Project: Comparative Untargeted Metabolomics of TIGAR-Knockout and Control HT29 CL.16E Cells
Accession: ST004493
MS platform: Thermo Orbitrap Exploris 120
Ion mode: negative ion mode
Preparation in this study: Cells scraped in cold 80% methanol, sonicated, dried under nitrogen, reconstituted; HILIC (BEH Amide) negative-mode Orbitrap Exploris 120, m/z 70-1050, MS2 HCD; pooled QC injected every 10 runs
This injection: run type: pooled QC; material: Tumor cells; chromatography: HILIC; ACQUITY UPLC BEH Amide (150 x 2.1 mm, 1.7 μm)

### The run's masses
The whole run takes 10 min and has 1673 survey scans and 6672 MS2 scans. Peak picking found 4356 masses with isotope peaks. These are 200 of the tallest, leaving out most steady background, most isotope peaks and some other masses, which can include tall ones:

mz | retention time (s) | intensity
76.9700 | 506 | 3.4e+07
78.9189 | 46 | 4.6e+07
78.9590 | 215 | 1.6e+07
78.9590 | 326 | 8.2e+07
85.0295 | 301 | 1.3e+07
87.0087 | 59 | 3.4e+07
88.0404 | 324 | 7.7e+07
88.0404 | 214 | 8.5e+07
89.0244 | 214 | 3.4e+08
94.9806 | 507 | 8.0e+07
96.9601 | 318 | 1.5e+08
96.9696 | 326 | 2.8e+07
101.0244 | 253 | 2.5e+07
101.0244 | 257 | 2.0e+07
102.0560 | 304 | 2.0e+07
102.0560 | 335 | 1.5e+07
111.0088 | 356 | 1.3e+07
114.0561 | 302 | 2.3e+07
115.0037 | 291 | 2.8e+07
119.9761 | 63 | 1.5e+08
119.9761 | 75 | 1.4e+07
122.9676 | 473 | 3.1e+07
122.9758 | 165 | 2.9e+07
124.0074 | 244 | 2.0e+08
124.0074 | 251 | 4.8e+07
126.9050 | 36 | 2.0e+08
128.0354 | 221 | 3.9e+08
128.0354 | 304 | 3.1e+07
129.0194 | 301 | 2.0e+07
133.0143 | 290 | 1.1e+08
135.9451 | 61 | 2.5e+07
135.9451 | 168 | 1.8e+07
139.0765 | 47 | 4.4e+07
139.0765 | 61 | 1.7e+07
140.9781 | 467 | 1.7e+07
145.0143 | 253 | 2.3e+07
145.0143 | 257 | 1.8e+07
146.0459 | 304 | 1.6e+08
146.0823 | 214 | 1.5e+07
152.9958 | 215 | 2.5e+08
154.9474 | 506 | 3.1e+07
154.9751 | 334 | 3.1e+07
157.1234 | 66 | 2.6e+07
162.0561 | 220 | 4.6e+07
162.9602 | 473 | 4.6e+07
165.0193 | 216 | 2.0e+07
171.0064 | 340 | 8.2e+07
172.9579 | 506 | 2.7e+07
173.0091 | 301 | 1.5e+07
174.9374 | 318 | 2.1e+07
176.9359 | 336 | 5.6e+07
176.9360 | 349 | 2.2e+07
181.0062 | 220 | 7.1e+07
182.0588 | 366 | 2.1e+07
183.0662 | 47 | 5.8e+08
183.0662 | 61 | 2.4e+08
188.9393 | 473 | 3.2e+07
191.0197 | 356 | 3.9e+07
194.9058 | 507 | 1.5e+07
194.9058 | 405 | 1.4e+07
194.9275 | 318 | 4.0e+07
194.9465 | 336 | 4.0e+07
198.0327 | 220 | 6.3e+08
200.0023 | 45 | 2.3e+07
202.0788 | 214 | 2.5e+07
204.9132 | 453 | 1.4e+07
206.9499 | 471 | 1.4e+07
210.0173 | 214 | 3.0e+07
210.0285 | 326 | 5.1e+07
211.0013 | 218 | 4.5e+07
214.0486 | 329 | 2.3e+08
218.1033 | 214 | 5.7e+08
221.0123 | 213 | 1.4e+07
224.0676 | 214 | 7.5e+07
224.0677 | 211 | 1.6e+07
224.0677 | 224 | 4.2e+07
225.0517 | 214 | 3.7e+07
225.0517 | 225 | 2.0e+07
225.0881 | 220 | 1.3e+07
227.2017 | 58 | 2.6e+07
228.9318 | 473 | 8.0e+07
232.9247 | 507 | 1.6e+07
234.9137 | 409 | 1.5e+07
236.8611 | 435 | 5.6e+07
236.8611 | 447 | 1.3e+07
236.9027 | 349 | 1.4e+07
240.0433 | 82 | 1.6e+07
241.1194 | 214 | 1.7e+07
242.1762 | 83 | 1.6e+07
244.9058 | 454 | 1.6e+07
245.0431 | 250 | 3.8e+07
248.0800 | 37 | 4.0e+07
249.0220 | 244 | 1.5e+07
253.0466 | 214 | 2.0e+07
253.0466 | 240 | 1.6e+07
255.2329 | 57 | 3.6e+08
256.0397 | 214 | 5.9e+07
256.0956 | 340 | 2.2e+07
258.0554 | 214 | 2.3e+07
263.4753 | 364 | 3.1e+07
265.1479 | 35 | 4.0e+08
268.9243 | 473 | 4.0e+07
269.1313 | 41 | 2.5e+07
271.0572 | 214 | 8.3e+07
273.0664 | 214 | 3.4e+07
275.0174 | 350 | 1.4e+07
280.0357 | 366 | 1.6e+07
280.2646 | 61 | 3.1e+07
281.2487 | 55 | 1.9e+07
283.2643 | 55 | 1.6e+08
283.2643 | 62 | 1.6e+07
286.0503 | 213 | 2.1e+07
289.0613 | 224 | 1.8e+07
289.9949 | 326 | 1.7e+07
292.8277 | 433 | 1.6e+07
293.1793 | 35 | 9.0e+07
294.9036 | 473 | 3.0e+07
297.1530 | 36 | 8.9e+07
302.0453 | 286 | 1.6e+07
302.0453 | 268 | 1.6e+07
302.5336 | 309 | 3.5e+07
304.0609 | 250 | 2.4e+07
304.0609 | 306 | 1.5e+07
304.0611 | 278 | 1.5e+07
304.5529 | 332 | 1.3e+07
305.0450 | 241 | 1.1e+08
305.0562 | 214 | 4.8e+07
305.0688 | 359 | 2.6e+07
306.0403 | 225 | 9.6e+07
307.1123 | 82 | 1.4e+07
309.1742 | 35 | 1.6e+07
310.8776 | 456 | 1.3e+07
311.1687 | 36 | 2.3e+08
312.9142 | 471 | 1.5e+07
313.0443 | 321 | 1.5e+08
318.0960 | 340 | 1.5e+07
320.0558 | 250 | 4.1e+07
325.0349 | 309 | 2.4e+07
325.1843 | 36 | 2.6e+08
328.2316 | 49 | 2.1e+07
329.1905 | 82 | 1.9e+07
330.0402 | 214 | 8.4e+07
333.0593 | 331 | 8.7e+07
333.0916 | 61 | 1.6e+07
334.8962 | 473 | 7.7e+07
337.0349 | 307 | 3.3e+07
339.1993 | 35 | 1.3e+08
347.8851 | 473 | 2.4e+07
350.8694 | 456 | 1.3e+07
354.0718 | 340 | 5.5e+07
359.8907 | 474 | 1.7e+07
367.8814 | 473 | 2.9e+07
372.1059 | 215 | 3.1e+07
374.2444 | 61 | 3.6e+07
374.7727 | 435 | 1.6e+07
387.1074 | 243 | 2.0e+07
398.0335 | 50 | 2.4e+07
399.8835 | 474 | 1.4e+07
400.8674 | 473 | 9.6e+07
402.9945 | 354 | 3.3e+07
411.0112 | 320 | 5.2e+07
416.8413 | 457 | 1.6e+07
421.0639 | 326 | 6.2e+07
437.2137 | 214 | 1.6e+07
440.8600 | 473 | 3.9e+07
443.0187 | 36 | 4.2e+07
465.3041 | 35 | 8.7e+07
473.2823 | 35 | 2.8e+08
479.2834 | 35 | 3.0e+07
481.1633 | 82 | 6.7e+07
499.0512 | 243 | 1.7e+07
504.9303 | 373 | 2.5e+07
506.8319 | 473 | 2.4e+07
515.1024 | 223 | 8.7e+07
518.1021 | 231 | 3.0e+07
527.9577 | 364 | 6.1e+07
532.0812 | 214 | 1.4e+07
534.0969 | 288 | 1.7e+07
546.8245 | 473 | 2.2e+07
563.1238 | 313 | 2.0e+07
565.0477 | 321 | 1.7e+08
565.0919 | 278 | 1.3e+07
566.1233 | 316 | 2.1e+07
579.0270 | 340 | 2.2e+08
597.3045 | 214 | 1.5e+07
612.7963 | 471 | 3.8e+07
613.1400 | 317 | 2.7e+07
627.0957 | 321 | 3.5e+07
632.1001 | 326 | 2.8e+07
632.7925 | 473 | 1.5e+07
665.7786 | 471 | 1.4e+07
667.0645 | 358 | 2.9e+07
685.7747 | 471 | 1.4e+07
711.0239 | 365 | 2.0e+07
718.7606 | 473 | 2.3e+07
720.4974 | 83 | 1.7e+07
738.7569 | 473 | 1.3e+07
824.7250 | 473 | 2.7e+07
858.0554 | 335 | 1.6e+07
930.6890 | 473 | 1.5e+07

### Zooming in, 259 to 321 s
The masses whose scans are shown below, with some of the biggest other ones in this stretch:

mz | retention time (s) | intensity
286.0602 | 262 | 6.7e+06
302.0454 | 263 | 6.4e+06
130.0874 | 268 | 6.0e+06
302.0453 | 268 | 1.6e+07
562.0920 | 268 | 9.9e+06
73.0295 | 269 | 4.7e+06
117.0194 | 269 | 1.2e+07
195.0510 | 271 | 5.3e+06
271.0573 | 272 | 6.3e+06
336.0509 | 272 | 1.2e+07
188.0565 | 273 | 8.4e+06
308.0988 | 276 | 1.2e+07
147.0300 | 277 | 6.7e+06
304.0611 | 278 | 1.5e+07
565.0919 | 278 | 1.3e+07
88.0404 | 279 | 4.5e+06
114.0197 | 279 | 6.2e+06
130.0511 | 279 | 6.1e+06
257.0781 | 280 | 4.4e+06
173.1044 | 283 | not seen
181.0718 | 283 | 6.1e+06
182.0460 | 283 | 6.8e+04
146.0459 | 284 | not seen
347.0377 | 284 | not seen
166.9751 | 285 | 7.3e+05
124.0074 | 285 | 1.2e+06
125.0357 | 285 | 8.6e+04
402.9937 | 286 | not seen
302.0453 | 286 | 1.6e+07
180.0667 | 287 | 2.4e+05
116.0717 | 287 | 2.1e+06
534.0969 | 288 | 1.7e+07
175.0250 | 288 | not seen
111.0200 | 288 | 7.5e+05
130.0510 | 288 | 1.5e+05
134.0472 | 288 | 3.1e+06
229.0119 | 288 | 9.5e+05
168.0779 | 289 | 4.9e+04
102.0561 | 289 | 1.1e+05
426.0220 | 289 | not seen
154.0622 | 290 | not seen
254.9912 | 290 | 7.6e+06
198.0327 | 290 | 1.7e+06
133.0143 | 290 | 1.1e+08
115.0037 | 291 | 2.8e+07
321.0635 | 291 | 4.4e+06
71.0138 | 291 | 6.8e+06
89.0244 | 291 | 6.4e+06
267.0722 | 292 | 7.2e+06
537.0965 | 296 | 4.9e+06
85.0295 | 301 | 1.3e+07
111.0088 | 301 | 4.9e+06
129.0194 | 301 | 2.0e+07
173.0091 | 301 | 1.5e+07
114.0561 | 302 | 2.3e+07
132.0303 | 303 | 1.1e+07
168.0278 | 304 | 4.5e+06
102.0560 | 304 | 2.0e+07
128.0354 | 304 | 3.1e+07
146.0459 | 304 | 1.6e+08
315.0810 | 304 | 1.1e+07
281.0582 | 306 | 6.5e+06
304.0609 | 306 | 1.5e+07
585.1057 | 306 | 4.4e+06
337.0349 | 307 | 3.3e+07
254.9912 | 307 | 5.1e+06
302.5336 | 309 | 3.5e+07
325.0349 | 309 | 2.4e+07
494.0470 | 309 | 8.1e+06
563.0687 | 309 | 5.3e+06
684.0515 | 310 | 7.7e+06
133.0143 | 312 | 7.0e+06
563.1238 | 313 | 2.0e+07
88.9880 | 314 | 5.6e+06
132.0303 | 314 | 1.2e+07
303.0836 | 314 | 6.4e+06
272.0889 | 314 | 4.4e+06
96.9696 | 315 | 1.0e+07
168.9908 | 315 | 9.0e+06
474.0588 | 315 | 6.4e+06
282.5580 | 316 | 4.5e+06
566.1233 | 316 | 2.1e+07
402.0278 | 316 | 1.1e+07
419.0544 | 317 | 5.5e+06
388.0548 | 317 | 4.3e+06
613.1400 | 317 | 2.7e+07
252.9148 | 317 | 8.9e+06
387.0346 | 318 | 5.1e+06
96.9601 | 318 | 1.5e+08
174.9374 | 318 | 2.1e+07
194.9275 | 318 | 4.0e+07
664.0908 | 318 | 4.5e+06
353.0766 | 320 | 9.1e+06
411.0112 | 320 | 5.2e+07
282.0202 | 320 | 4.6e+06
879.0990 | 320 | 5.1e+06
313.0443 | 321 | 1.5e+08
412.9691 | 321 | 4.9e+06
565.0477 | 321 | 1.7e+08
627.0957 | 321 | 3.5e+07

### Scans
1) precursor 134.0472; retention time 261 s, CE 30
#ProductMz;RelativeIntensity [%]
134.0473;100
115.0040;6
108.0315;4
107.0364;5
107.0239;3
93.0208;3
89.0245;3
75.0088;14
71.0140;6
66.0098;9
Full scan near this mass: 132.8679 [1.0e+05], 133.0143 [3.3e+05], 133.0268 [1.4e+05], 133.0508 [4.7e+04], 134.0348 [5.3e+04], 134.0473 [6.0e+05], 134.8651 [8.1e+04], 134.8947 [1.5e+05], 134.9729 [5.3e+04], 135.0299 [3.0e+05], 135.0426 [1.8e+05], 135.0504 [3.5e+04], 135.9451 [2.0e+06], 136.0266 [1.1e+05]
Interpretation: Ion formula C5H4N5-; adduct and structure open.

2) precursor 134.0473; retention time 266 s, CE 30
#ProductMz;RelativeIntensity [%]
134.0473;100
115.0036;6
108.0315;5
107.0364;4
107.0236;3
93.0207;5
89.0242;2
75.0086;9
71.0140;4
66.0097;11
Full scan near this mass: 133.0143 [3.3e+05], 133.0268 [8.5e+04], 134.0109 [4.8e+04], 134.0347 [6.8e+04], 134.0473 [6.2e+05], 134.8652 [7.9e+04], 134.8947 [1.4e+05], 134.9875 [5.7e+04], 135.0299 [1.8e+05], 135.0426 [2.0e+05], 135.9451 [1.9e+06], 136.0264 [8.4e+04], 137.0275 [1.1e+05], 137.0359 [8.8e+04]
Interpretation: Ion formula C5H4N5-; adduct and structure open. (p = 0.99).
Peaks: 134.0473 precursor | 107.0364 C4H3N4- loss of HCN

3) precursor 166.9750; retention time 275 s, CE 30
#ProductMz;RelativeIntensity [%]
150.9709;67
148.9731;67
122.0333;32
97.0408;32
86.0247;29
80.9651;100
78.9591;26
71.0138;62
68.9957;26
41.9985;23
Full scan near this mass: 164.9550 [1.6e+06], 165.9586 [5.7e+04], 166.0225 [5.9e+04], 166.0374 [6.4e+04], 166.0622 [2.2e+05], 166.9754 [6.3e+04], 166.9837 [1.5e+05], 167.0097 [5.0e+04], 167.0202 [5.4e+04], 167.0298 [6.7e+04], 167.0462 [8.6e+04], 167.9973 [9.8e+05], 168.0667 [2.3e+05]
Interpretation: Low-mass fragments fit 71.0138 C3H3O2-. Formula: undetermined. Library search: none. The spectrum may be mixed.

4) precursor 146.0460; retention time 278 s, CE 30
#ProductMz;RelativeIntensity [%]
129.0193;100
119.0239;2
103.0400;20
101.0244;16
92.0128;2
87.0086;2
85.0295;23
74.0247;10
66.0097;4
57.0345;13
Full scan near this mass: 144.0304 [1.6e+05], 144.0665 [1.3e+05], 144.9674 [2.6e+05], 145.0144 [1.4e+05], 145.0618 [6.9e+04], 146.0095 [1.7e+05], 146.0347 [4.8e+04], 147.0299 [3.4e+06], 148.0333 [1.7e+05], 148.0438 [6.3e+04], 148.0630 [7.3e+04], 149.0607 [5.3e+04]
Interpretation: Ion formula C5H8NO4-; adduct and structure open. (p = 1.00).
Peaks: 129.0193 C5H5O4- loss of NH3 | 103.0400 C4H7O3- loss of HNCO | 101.0244 C4H5O3- loss of CH3NO | 85.0295 C4H5O2- loss of CH3NO2 | 74.0247 C2H4NO2- loss of C3H4O2 | 57.0345 C3H5O- loss of C2H3NO3

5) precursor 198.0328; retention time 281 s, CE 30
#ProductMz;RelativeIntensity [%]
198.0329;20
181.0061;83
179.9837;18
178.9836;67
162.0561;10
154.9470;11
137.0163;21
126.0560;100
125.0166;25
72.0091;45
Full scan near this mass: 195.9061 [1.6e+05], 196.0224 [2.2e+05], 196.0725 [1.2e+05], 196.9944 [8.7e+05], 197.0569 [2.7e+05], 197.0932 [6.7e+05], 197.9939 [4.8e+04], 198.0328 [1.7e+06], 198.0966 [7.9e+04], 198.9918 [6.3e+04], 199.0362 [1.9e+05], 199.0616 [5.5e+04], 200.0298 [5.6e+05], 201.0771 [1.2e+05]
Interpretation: C9H9ClNO2-; most likely C9H10ClNO2 as [M-H]-. No structure assigned. (p = 0.99). Likely class: Carboxylic acids and derivatives.
Possible structures for C9H10ClNO2 [M-H]- (probability): 2-Chloro-phenylalanine, NC(Cc1ccccc1Cl)C(=O)O: 0.59 | 3-chloro-phenylalanine, NC(Cc1cccc(Cl)c1)C(=O)O: 0.04 | something else: 0.37
Peaks: 198.0329 precursor | 181.0061 C9H6ClO2- loss of NH3 | 162.0561 C9H8NO2- loss of HCl | 137.0163 C8H6Cl- loss of CH3NO2 | 126.0560 C6H8NO2- loss of C3HCl | 125.0166 C7H6Cl- loss of C2H3NO2 | 72.0091 C2H2NO2-

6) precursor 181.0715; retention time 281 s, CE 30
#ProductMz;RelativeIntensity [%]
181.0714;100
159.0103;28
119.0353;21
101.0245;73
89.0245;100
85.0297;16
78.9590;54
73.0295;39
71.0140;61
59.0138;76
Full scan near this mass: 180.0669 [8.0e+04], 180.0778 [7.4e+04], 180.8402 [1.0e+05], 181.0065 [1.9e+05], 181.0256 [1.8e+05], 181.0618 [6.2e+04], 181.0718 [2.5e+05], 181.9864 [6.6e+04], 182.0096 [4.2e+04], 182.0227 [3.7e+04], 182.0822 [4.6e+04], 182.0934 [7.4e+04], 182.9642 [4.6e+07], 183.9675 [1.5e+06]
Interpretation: Likely Mannitol, OCC(O)C(O)C(O)C(O)CO or a close isomer (C6H14O6, [M-H]-). (p = 0.88) Likely class: Organooxygen compounds. The spectrum may be mixed.
Peaks: 181.0714 precursor | 119.0353 C4H7O4- loss of C2H6O2 | 101.0245 C4H5O3- | 89.0245 C3H5O3- loss of C3H8O3 | 85.0297 C4H5O2- | 73.0295 C3H5O2- | 71.0140 C3H3O2- | 59.0138 C2H3O2-

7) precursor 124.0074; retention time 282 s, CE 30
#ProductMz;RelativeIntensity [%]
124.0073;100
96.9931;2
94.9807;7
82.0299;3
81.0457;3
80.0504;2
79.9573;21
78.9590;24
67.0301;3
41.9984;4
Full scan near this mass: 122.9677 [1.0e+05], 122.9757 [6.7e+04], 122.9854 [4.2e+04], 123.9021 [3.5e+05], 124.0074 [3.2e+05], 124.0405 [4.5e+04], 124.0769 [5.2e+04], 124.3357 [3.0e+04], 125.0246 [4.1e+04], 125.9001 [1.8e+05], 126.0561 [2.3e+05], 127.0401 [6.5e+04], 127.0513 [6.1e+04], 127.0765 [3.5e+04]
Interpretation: [M-H]- of C2H7NO3S; best candidate, uncertain: Taurine, NCCS(=O)(=O)O. The spectrum may be mixed.

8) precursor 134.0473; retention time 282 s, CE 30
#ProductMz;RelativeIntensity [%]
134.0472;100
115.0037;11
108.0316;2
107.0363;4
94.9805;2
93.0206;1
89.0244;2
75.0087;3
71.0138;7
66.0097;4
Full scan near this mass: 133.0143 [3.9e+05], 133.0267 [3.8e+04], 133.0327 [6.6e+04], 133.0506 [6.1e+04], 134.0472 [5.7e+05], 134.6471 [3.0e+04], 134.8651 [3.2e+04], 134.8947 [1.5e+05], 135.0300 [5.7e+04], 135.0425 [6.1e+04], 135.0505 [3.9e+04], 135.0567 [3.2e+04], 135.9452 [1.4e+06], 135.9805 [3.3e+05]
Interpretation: Ion formula C5H4N5-; adduct and structure open.

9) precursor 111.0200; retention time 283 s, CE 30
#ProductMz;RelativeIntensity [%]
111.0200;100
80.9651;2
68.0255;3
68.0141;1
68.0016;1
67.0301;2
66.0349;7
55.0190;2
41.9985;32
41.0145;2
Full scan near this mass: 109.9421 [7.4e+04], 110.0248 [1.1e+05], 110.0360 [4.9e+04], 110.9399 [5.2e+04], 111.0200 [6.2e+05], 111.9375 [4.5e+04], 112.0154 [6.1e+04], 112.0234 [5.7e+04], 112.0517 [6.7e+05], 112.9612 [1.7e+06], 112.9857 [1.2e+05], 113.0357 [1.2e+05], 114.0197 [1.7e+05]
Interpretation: Ion formula C4H3N2O2-; adduct and structure open. (p = 1.00).
Peaks: 111.0200 precursor | 68.0141 C3H2NO- loss of HNCO | 67.0301 C3H3N2- loss of CO2 | 55.0190 C3H3O- loss of CN2O | 41.9985 CNO- loss of C3H3NO

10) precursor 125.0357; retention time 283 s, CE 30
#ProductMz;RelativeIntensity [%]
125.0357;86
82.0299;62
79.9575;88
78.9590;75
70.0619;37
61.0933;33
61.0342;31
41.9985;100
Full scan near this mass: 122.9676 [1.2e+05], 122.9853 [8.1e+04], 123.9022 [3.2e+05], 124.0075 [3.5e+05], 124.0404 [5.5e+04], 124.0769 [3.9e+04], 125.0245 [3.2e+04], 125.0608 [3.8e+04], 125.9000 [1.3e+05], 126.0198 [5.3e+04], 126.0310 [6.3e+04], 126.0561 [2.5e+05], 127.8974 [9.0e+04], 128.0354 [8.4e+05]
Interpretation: C5H5N2O2-; most likely C5H6N2O2 as [M-H]-. No structure assigned.

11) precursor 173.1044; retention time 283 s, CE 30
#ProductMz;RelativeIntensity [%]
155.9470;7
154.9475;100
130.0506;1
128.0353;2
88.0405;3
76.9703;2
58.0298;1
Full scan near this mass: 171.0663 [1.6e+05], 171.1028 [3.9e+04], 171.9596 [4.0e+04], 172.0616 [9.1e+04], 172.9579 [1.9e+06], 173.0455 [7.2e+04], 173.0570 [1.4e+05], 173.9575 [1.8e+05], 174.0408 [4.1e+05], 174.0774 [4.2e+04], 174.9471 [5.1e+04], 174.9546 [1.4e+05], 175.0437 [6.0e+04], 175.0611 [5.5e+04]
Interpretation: C6H13N4O2-; most likely C6H14N4O2 as [M-H]-. No structure assigned. Some main peaks are unassigned, so the spectrum may be mixed.

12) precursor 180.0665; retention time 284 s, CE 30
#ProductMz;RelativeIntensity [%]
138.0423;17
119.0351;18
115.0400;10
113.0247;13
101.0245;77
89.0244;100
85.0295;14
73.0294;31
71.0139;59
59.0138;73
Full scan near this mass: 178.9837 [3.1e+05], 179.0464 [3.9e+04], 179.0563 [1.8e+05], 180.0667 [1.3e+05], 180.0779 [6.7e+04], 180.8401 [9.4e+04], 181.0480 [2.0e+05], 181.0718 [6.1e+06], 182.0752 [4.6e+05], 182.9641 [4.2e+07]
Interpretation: Low-mass fragments fit 113.0247 C5H5O3-, 101.0245 C4H5O3-, 85.0295 C4H5O2-, 73.0294 C3H5O2-, 71.0139 C3H3O2-, 59.0138 C2H3O2-. Formula: undetermined. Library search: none. The spectrum may be mixed.

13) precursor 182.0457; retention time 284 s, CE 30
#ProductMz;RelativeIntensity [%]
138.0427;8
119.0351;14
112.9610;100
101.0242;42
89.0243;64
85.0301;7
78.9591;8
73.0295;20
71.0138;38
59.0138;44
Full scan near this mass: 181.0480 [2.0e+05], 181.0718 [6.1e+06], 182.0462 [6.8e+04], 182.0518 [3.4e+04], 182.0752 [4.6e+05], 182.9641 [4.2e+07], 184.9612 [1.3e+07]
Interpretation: C8H8NO4-; most likely C6H5NO2 as [M+CH3COO]-. No structure assigned. This ion alone may not settle the call. (p = 0.80) The spectrum may be mixed.
Peaks: 101.0242 C4H5O3- loss of C4H3NO | 89.0243 C3H5O3- loss of C5H3NO | 85.0301 C4H5O2- loss of C4H3NO2 | 73.0295 C3H5O2- | 71.0138 C3H3O2- | 59.0138 C2H3O2-

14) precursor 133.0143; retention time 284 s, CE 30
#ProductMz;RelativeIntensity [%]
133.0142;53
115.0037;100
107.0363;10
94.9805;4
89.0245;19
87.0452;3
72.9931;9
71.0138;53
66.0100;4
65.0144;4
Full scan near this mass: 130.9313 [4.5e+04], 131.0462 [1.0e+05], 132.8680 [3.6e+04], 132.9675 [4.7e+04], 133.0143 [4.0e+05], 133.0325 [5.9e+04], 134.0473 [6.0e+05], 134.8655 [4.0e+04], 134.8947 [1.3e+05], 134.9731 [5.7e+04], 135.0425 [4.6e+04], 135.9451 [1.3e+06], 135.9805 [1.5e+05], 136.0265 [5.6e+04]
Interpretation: [M-H]-, C4H6O5, OC(CC(=O)O)C(=O)O, Malic acid [level 2]. Compound class: Hydroxy acids and derivatives.
Peaks: 133.0142 precursor | 115.0037 C4H3O4- loss of H2O | 89.0245 C3H5O3- loss of CO2 | 72.9931 C2HO3- loss of C2H4O2 | 71.0138 C3H3O2- loss of CH2O3

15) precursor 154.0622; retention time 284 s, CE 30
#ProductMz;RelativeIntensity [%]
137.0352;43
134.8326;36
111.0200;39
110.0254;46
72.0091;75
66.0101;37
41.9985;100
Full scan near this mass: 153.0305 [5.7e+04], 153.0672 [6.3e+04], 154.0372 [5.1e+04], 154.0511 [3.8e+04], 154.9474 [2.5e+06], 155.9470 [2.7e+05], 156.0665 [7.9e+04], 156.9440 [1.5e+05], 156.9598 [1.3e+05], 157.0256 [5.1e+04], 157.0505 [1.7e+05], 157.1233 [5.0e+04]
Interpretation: Ion formula C6H8N3O2-; adduct and structure open. (p = 1.00).
Peaks: 137.0352 C6H5N2O2- loss of NH3 | 111.0200 C4H3N2O2- loss of C2H5N | 110.0254 C5H4NO2- loss of CH4N2 | 72.0091 C2H2NO2- loss of C4H6N2 | 41.9985 CNO-

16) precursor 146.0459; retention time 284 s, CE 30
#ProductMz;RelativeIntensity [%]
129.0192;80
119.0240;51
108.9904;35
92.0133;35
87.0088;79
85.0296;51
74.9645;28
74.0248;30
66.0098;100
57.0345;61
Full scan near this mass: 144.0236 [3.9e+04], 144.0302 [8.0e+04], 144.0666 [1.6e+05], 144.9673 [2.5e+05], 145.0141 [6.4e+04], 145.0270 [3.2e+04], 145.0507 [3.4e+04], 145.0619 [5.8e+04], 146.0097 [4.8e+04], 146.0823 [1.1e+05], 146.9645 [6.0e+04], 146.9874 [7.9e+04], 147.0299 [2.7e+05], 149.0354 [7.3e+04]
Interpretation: Ion formula C5H8NO4-; adduct and structure open. (p = 0.98).
Peaks: 129.0192 C5H5O4- loss of NH3 | 87.0088 C3H3O3- loss of C2H5NO | 85.0296 C4H5O2- loss of CH3NO2 | 74.0248 C2H4NO2- loss of C3H4O2 | 57.0345 C3H5O- loss of C2H3NO3

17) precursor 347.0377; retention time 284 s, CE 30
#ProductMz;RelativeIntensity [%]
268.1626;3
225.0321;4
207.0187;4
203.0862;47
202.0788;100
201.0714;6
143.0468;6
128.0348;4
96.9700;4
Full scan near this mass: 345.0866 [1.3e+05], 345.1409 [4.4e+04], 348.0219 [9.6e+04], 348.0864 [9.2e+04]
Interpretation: Ranked ion formulas (unconfirmed): C20H11O4S-, score 0.13. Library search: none.

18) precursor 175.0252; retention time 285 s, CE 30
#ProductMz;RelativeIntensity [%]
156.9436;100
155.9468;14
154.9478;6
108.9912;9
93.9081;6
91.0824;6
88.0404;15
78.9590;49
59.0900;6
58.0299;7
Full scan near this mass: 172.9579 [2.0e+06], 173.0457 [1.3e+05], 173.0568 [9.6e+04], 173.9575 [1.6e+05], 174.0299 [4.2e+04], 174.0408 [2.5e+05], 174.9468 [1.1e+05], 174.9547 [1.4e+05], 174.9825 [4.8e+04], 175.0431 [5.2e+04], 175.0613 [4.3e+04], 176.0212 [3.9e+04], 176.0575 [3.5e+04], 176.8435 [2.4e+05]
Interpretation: Reads as inorganic or metal-containing ion. (p = 0.80)

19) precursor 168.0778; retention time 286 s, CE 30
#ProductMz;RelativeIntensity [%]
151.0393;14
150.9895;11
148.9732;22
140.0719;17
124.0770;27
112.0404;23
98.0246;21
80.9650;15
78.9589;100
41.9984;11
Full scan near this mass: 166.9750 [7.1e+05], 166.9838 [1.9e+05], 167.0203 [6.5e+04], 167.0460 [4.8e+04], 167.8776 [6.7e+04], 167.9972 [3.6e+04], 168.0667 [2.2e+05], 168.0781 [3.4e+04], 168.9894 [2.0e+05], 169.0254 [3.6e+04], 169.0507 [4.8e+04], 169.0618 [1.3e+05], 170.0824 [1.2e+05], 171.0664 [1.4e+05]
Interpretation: Ion formula probably C7H10N3O2-. The spectrum may be mixed.

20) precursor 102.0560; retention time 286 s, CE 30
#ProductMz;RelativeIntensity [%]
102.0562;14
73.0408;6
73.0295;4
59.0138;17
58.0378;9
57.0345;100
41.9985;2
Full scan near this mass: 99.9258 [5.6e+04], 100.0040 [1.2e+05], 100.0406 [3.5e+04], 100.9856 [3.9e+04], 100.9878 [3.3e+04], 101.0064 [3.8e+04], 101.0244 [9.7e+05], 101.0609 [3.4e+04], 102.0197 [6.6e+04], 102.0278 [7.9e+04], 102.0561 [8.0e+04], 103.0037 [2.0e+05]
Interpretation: C4H8NO2-; most likely C4H9NO2 as [M-H]-. No structure assigned. (p = 0.76) The spectrum may be mixed.
Peaks: 102.0562 precursor | 73.0295 C3H5O2- loss of CH3N | 59.0138 C2H3O2- loss of C2H5N | 57.0345 C3H5O- loss of CH3NO

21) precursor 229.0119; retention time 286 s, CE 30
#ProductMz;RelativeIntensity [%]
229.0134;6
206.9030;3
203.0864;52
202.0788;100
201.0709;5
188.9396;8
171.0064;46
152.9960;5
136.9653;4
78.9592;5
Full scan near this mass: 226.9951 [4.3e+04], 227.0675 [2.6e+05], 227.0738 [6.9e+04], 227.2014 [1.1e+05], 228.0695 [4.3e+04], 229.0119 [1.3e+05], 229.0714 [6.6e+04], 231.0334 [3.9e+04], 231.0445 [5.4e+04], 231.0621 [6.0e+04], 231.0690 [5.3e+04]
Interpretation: Ion formula probably C5H10O8P-. Some main peaks are unassigned, so the spectrum may be mixed.

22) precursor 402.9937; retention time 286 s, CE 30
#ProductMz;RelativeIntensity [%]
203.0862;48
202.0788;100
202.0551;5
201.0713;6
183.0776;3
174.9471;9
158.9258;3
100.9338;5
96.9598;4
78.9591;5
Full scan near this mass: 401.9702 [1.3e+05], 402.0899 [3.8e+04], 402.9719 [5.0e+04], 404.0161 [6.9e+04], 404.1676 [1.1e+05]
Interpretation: Ion formula probably C9H13N2O12P2-. A better scan would help confirm this. Some main peaks are unassigned, so the spectrum may be mixed.

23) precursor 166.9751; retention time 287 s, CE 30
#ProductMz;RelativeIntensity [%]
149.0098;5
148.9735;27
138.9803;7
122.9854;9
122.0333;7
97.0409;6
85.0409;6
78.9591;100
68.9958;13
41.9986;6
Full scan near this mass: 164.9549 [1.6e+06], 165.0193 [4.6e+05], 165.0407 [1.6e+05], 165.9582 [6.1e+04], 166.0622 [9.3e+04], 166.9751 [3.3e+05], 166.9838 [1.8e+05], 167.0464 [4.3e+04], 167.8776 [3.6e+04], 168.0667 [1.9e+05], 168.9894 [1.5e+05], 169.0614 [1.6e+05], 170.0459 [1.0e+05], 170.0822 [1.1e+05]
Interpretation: C3H4O6P-; most likely C3H5O6P as [M-H]-. No structure assigned. (p = 0.85). Likely class: Organic phosphoric acids and derivatives.
Possible structures for C3H5O6P [M-H]- (probability): Phosphoenolpyruvate, C=C(OP(=O)(O)O)C(=O)O: 0.10 | O=C1OP(=O)(O)OCC1O (in silico): 0.05 | O=P12OC(CO)C(O)(O1)O2: 0.04 | something else: 0.81
Peaks: 138.9803 C2H4O5P- loss of CO | 122.9854 C2H4O4P- loss of CO2 | 78.9591 O3P- loss of C3H4O3

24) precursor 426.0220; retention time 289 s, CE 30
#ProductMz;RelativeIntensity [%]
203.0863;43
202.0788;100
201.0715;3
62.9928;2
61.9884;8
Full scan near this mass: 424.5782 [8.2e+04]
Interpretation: Ranked ion formulas (unconfirmed): C19H12N3O5S2-, score 0.40. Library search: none.

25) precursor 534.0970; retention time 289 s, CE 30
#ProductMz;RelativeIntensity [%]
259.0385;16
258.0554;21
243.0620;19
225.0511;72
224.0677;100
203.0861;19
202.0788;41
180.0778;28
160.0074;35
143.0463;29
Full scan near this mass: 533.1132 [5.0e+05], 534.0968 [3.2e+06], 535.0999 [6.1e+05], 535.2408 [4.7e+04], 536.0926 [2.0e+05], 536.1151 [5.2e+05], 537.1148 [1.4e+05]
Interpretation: Low-mass fragments fit 143.0463 C5H7N2O3-. Ranked ion formulas (unconfirmed): C18H24N5O10S2-, score 0.11. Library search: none.

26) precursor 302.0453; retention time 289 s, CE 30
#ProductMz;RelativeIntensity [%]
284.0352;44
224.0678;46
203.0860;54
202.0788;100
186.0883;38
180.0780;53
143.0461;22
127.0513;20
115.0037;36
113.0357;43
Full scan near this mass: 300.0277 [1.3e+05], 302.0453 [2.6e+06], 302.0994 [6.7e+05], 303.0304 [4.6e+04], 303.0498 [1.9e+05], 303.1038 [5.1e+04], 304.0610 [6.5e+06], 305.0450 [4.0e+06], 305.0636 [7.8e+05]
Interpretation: Ion formula C10H12N3O6S-; adduct and structure open. A better scan would help confirm this. (p = 0.97).
Peaks: 284.0352 C10H10N3O5S- loss of H2O | 224.0678 C9H10N3O4- loss of CH2O2S | 186.0883 C7H12N3O3- | 180.0780 C8H10N3O2- | 143.0461 C5H7N2O3- | 127.0513 C5H7N2O2- | 115.0037 C4H3O4- | 113.0357 C4H5N2O2-

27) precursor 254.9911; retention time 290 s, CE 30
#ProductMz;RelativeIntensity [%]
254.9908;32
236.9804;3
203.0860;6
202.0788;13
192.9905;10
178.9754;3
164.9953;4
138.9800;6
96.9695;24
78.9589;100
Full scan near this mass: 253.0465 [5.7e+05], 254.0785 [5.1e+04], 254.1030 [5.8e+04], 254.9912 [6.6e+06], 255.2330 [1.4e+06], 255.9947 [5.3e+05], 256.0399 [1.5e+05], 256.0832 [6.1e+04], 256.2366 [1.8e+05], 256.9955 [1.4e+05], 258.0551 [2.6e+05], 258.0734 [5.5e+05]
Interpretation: Level 3: C6H9O9P | [M-H]- | Ascorbic acid 2-phosphate or isomer | O=C1OC(C(O)CO)C(O)=C1OP(=O)(O)O. Compound class: Organoheterocyclic compounds / Dihydrofurans.
Peaks: 254.9908 precursor | 236.9804 C6H6O8P- loss of H2O | 192.9905 C5H6O6P- loss of CH2O3 | 96.9695 H2O4P- | 78.9589 O3P-

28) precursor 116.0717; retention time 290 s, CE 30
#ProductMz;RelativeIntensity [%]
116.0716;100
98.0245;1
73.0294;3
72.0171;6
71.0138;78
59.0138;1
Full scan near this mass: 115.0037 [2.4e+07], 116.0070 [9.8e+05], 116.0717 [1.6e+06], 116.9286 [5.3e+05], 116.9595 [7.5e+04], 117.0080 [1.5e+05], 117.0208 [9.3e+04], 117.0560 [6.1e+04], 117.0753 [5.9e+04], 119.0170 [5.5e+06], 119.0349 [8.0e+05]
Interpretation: C5H10NO2-; most likely C5H11NO2 as [M-H]-. No structure assigned. (p = 0.90).
Peaks: 116.0716 precursor | 71.0138 C3H3O2- loss of C2H7N

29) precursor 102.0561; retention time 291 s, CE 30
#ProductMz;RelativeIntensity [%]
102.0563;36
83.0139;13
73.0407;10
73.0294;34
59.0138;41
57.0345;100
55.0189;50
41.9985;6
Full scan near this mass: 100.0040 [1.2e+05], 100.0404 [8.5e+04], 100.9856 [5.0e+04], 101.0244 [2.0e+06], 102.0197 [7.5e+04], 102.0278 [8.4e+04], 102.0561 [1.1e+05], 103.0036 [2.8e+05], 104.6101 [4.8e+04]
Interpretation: C4H8NO2-; most likely C4H9NO2 as [M-H]-. No structure assigned. (p = 0.95).
Possible structures for C4H9NO2 [M-H]- (probability): gamma-Aminobutyric acid, NCCCC(=O)O: 0.44 | something else: 0.56
Peaks: 102.0563 precursor | 73.0294 C3H5O2- loss of CH3N | 59.0138 C2H3O2- loss of C2H5N | 57.0345 C3H5O- loss of CH3NO | 55.0189 C3H3O- loss of CH5NO | 41.9985 CNO- loss of C3H8O

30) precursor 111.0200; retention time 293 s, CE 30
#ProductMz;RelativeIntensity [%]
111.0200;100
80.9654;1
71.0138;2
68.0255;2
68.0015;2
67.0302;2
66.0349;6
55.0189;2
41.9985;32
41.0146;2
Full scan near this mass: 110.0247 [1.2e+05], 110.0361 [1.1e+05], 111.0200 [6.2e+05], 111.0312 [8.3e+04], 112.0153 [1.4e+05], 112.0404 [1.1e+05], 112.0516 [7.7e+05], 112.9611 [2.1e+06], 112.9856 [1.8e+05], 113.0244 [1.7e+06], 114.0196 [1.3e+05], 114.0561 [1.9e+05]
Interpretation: Ion formula C4H3N2O2-; adduct and structure open. (p = 1.00).
Peaks: 111.0200 precursor | 71.0138 C3H3O2- loss of CN2 | 67.0302 C3H3N2- loss of CO2 | 55.0189 C3H3O- loss of CN2O | 41.9985 CNO- loss of C3H3NO

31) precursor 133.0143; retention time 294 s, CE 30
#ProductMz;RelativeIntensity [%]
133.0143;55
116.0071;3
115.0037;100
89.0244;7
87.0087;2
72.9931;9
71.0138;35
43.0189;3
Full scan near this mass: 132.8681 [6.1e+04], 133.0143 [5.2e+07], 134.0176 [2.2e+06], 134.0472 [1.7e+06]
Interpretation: Level 2: Malic acid | C4H6O5 | [M-H]- | O=C(O)CC(O)C(=O)O. Class: Hydroxy acids and derivatives.
Peaks: 133.0143 precursor | 115.0037 C4H3O4- loss of H2O | 89.0244 C3H5O3- loss of CO2 | 87.0087 C3H3O3- loss of CH2O2 | 72.9931 C2HO3- loss of C2H4O2 | 71.0138 C3H3O2- loss of CH2O3 | 43.0189 C2H3O- loss of C2H2O4

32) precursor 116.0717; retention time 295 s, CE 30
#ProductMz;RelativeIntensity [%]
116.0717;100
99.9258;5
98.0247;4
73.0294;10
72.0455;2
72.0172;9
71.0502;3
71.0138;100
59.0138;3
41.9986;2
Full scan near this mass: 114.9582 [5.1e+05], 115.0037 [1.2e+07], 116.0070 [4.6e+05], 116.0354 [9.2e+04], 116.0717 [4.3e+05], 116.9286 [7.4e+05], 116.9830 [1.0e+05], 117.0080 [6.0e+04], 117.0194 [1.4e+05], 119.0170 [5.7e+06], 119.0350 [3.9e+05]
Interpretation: C5H10NO2-; most likely C5H11NO2 as [M-H]-. No structure assigned. (p = 0.90).
Peaks: 116.0717 precursor | 73.0294 C3H5O2- loss of C2H5N | 71.0138 C3H3O2- loss of C2H7N

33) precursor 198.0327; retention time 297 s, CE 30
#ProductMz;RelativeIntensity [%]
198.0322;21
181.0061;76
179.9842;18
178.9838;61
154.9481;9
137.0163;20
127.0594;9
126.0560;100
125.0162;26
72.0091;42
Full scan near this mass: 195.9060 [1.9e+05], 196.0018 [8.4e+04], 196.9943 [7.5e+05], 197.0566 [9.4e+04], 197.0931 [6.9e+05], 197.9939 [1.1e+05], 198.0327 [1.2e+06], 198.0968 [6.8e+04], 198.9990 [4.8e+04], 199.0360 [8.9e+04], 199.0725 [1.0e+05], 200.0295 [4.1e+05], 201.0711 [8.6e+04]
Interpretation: C9H9ClNO2-; most likely C9H10ClNO2 as [M-H]-. No structure assigned. (p = 0.99). Likely class: Carboxylic acids and derivatives.
Possible structures for C9H10ClNO2 [M-H]- (probability): 2-Chloro-phenylalanine, NC(Cc1ccccc1Cl)C(=O)O: 0.59 | 3-chloro-phenylalanine, NC(Cc1cccc(Cl)c1)C(=O)O: 0.04 | something else: 0.37
Peaks: 198.0322 precursor | 181.0061 C9H6ClO2- loss of NH3 | 137.0163 C8H6Cl- loss of CH3NO2 | 126.0560 C6H8NO2- loss of C3HCl | 125.0162 C7H6Cl- loss of C2H3NO2 | 72.0091 C2H2NO2-

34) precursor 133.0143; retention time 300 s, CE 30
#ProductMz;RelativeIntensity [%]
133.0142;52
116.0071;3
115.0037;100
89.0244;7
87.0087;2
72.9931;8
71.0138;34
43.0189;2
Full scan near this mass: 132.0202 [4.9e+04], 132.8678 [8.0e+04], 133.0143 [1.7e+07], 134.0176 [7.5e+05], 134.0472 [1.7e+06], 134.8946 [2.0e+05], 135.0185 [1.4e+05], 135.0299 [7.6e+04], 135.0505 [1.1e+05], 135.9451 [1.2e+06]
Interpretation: Putatively Malic acid (C4H6O5, [M-H]-): O=C(O)C(O)CC(=O)O. Class: Organic acids and derivatives / Hydroxy acids and derivatives.
Peaks: 133.0142 precursor | 115.0037 C4H3O4- loss of H2O | 89.0244 C3H5O3- loss of CO2 | 87.0087 C3H3O3- loss of CH2O2 | 72.9931 C2HO3- loss of C2H4O2 | 71.0138 C3H3O2- loss of CH2O3 | 43.0189 C2H3O- loss of C2H2O4

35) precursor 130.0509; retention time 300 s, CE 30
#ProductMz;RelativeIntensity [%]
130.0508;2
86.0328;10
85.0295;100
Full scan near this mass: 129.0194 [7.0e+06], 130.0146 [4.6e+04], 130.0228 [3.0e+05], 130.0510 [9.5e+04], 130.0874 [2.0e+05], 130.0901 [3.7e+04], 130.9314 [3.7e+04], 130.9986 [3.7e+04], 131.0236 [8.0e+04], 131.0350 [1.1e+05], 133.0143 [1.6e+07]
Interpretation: Ion formula C5H8NO3-; adduct and structure open. (p = 0.99).
Peaks: 130.0508 precursor | 85.0295 C4H5O2- loss of CH3NO

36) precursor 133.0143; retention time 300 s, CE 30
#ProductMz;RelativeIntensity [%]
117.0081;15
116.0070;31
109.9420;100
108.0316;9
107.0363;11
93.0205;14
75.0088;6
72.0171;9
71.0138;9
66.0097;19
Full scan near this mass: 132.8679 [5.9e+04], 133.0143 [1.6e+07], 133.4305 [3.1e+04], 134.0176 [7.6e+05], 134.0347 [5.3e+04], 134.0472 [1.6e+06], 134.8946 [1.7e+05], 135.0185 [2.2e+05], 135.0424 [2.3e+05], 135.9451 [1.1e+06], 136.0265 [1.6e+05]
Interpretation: Ion formula C4H5O5-; adduct and structure open. Some main peaks are unassigned, so the spectrum may be mixed.

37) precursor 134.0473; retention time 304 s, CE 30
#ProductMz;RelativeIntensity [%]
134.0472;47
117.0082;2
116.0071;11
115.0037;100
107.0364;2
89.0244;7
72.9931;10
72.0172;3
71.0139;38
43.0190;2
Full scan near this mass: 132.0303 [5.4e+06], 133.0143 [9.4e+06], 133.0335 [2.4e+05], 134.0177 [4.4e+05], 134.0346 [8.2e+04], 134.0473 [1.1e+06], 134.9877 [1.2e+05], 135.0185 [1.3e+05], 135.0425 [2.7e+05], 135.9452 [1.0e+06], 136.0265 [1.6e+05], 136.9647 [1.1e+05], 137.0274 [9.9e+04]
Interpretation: Ion formula probably C5H4N5-. The call may need more than this one scan. Some main peaks are unassigned, so the spectrum may be mixed.

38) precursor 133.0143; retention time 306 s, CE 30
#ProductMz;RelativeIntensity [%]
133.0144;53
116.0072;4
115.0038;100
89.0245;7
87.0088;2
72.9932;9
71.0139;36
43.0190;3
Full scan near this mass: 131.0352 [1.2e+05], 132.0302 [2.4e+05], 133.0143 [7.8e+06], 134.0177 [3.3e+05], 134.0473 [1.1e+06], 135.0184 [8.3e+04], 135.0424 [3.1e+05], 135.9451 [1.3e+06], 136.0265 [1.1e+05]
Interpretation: [M-H]- of Malic acid (C4H6O5); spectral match. O=C(O)CC(O)C(=O)O. Belongs to Hydroxy acids and derivatives.
Peaks: 133.0144 precursor | 115.0038 C4H3O4- loss of H2O | 89.0245 C3H5O3- loss of CO2 | 87.0088 C3H3O3- loss of CH2O2 | 72.9932 C2HO3- loss of C2H4O2 | 71.0139 C3H3O2- loss of CH2O3 | 43.0190 C2H3O- loss of C2H2O4

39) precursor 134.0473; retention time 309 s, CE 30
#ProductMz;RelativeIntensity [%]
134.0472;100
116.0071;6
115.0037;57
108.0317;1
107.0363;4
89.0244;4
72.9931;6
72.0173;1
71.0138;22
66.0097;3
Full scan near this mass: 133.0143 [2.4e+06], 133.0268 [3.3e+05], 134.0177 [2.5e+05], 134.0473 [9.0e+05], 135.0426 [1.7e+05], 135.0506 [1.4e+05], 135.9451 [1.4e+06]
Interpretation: Ion formula C5H4N5-; adduct and structure open.

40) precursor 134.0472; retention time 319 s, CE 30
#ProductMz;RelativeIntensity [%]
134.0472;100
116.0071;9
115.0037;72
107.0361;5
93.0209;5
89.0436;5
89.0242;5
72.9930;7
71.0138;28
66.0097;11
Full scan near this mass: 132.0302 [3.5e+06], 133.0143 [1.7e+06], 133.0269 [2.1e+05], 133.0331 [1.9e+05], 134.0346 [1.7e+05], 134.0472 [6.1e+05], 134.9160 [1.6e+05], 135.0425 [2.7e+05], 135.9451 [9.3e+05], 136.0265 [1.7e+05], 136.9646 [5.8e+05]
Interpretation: Ion formula C5H4N5-; adduct and structure open.

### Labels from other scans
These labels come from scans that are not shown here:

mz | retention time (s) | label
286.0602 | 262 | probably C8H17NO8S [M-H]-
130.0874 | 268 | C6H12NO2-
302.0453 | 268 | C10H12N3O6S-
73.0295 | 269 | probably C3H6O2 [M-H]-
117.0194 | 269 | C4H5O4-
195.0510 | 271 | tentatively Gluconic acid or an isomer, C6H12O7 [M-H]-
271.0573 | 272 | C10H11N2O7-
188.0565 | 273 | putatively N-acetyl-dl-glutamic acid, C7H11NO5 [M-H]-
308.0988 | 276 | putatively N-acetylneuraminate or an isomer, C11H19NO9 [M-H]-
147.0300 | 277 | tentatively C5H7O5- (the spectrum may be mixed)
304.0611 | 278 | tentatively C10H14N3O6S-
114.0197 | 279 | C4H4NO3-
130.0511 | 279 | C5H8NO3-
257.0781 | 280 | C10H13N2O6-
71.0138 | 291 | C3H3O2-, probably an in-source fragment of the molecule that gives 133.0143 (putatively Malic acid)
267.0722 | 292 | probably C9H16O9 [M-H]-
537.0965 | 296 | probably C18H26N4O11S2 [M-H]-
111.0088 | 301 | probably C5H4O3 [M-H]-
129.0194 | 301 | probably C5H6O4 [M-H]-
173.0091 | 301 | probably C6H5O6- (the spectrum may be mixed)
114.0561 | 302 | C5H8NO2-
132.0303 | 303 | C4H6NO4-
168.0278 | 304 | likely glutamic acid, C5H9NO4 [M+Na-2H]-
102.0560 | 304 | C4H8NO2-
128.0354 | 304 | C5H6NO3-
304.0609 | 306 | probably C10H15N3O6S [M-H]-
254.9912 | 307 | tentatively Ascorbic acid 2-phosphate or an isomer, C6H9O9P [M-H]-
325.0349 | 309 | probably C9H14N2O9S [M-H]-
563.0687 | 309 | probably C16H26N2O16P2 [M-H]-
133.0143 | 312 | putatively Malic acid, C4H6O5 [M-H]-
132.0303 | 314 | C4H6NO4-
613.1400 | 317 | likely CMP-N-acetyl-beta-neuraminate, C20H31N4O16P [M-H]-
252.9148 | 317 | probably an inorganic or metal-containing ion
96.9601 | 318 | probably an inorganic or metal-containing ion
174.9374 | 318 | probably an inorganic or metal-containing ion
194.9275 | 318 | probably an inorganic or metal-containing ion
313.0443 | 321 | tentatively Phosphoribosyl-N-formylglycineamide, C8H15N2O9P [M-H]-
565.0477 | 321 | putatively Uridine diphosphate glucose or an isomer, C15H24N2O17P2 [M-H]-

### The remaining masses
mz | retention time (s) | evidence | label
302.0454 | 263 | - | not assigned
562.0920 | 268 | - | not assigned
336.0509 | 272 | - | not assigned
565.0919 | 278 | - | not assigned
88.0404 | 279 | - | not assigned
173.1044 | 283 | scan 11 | probably C6H14N4O2 [M-H]- (the spectrum may be mixed) (not in the survey scan, so doubtful)
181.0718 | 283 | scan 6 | likely Mannitol or an isomer, C6H14O6 [M-H]- (the spectrum may be mixed)
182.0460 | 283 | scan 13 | probably C6H5NO2 [M+CH3COO]- (the spectrum may be mixed)
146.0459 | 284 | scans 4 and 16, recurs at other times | C5H8NO4- (not in the survey scan, so doubtful) (perhaps background, or a peak's tail)
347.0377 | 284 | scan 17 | not assigned
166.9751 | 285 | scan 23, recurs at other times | probably C3H5O6P [M-H]- (perhaps background, or a peak's tail)
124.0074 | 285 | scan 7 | tentatively Taurine, C2H7NO3S [M-H]- (the spectrum may be mixed)
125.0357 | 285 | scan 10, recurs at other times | probably C5H6N2O2 [M-H]- (perhaps background, or a peak's tail)
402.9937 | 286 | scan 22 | tentatively C9H13N2O12P2- (the spectrum may be mixed) (not in the survey scan, so doubtful)
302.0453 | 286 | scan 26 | probably C10H12N3O6S-
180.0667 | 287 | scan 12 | not assigned
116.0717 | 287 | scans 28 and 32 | probably C5H11NO2 [M-H]-
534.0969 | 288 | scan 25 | not assigned
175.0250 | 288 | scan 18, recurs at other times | probably an inorganic or metal-containing ion (not in the survey scan, so doubtful) (perhaps background, or a peak's tail)
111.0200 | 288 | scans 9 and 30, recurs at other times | C4H3N2O2- (perhaps background, or a peak's tail)
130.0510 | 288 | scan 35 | C5H8NO3-
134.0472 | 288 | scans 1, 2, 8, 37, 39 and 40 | probably C5H4N5-
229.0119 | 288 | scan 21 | tentatively C5H10O8P- (the spectrum may be mixed)
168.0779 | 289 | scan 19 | tentatively C7H10N3O2- (the spectrum may be mixed)
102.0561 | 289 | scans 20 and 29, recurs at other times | probably C4H9NO2 [M-H]- (the spectrum may be mixed) (perhaps background, or a peak's tail)
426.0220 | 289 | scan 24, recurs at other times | not assigned (perhaps background, or a peak's tail)
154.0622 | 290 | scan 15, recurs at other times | C6H8N3O2- (not in the survey scan, so doubtful) (perhaps background, or a peak's tail)
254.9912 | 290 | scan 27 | tentatively Ascorbic acid 2-phosphate or an isomer, C6H9O9P [M-H]-
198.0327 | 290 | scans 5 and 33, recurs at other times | probably C9H10ClNO2 [M-H]- (perhaps background, or a peak's tail)
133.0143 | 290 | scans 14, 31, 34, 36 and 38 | putatively Malic acid, C4H6O5 [M-H]-
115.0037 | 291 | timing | probably [M-H-H2O]- of the molecule that gives 133.0143 (putatively Malic acid)
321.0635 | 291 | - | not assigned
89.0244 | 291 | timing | probably an in-source fragment of the molecule that gives 133.0143 (putatively Malic acid)
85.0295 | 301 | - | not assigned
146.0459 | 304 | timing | probably [M-H]- of the molecule that gives 168.0278 (likely glutamic acid)
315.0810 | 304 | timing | probably [2M+Na-2H]- of the molecule that gives 168.0278 (likely glutamic acid)
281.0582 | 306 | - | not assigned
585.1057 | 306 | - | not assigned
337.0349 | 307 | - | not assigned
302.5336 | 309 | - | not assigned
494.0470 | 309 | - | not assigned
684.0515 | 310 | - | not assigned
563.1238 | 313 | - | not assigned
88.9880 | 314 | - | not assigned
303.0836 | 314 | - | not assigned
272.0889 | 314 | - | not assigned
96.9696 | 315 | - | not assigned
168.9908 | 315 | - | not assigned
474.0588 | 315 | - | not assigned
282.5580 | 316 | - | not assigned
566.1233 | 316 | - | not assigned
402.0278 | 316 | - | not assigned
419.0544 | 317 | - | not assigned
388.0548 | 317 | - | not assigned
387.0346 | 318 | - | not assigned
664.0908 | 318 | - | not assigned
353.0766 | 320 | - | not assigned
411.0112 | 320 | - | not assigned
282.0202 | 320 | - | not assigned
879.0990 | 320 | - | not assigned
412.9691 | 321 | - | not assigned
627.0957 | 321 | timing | probably [2M-H]- of the molecule that gives 313.0443 (tentatively Phosphoribosyl-N-formylglycineamide)

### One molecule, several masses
- At 290 s, 4 masses probably come from one molecule, putatively Malic acid (C4H6O5): 133.0143 [M-H]-, 115.0037 [M-H-H2O]-, 71.0138 fragment and 89.0244 fragment.
- At 304 s, 3 masses probably come from one molecule, likely glutamic acid (C5H9NO4): 168.0278 [M+Na-2H]-, 146.0459 [M-H]- and 315.0810 [2M+Na-2H]-.
- At 321 s, 2 masses probably come from one molecule, tentatively Phosphoribosyl-N-formylglycineamide (C8H15N2O9P): 313.0443 [M-H]- and 627.0957 [2M-H]-.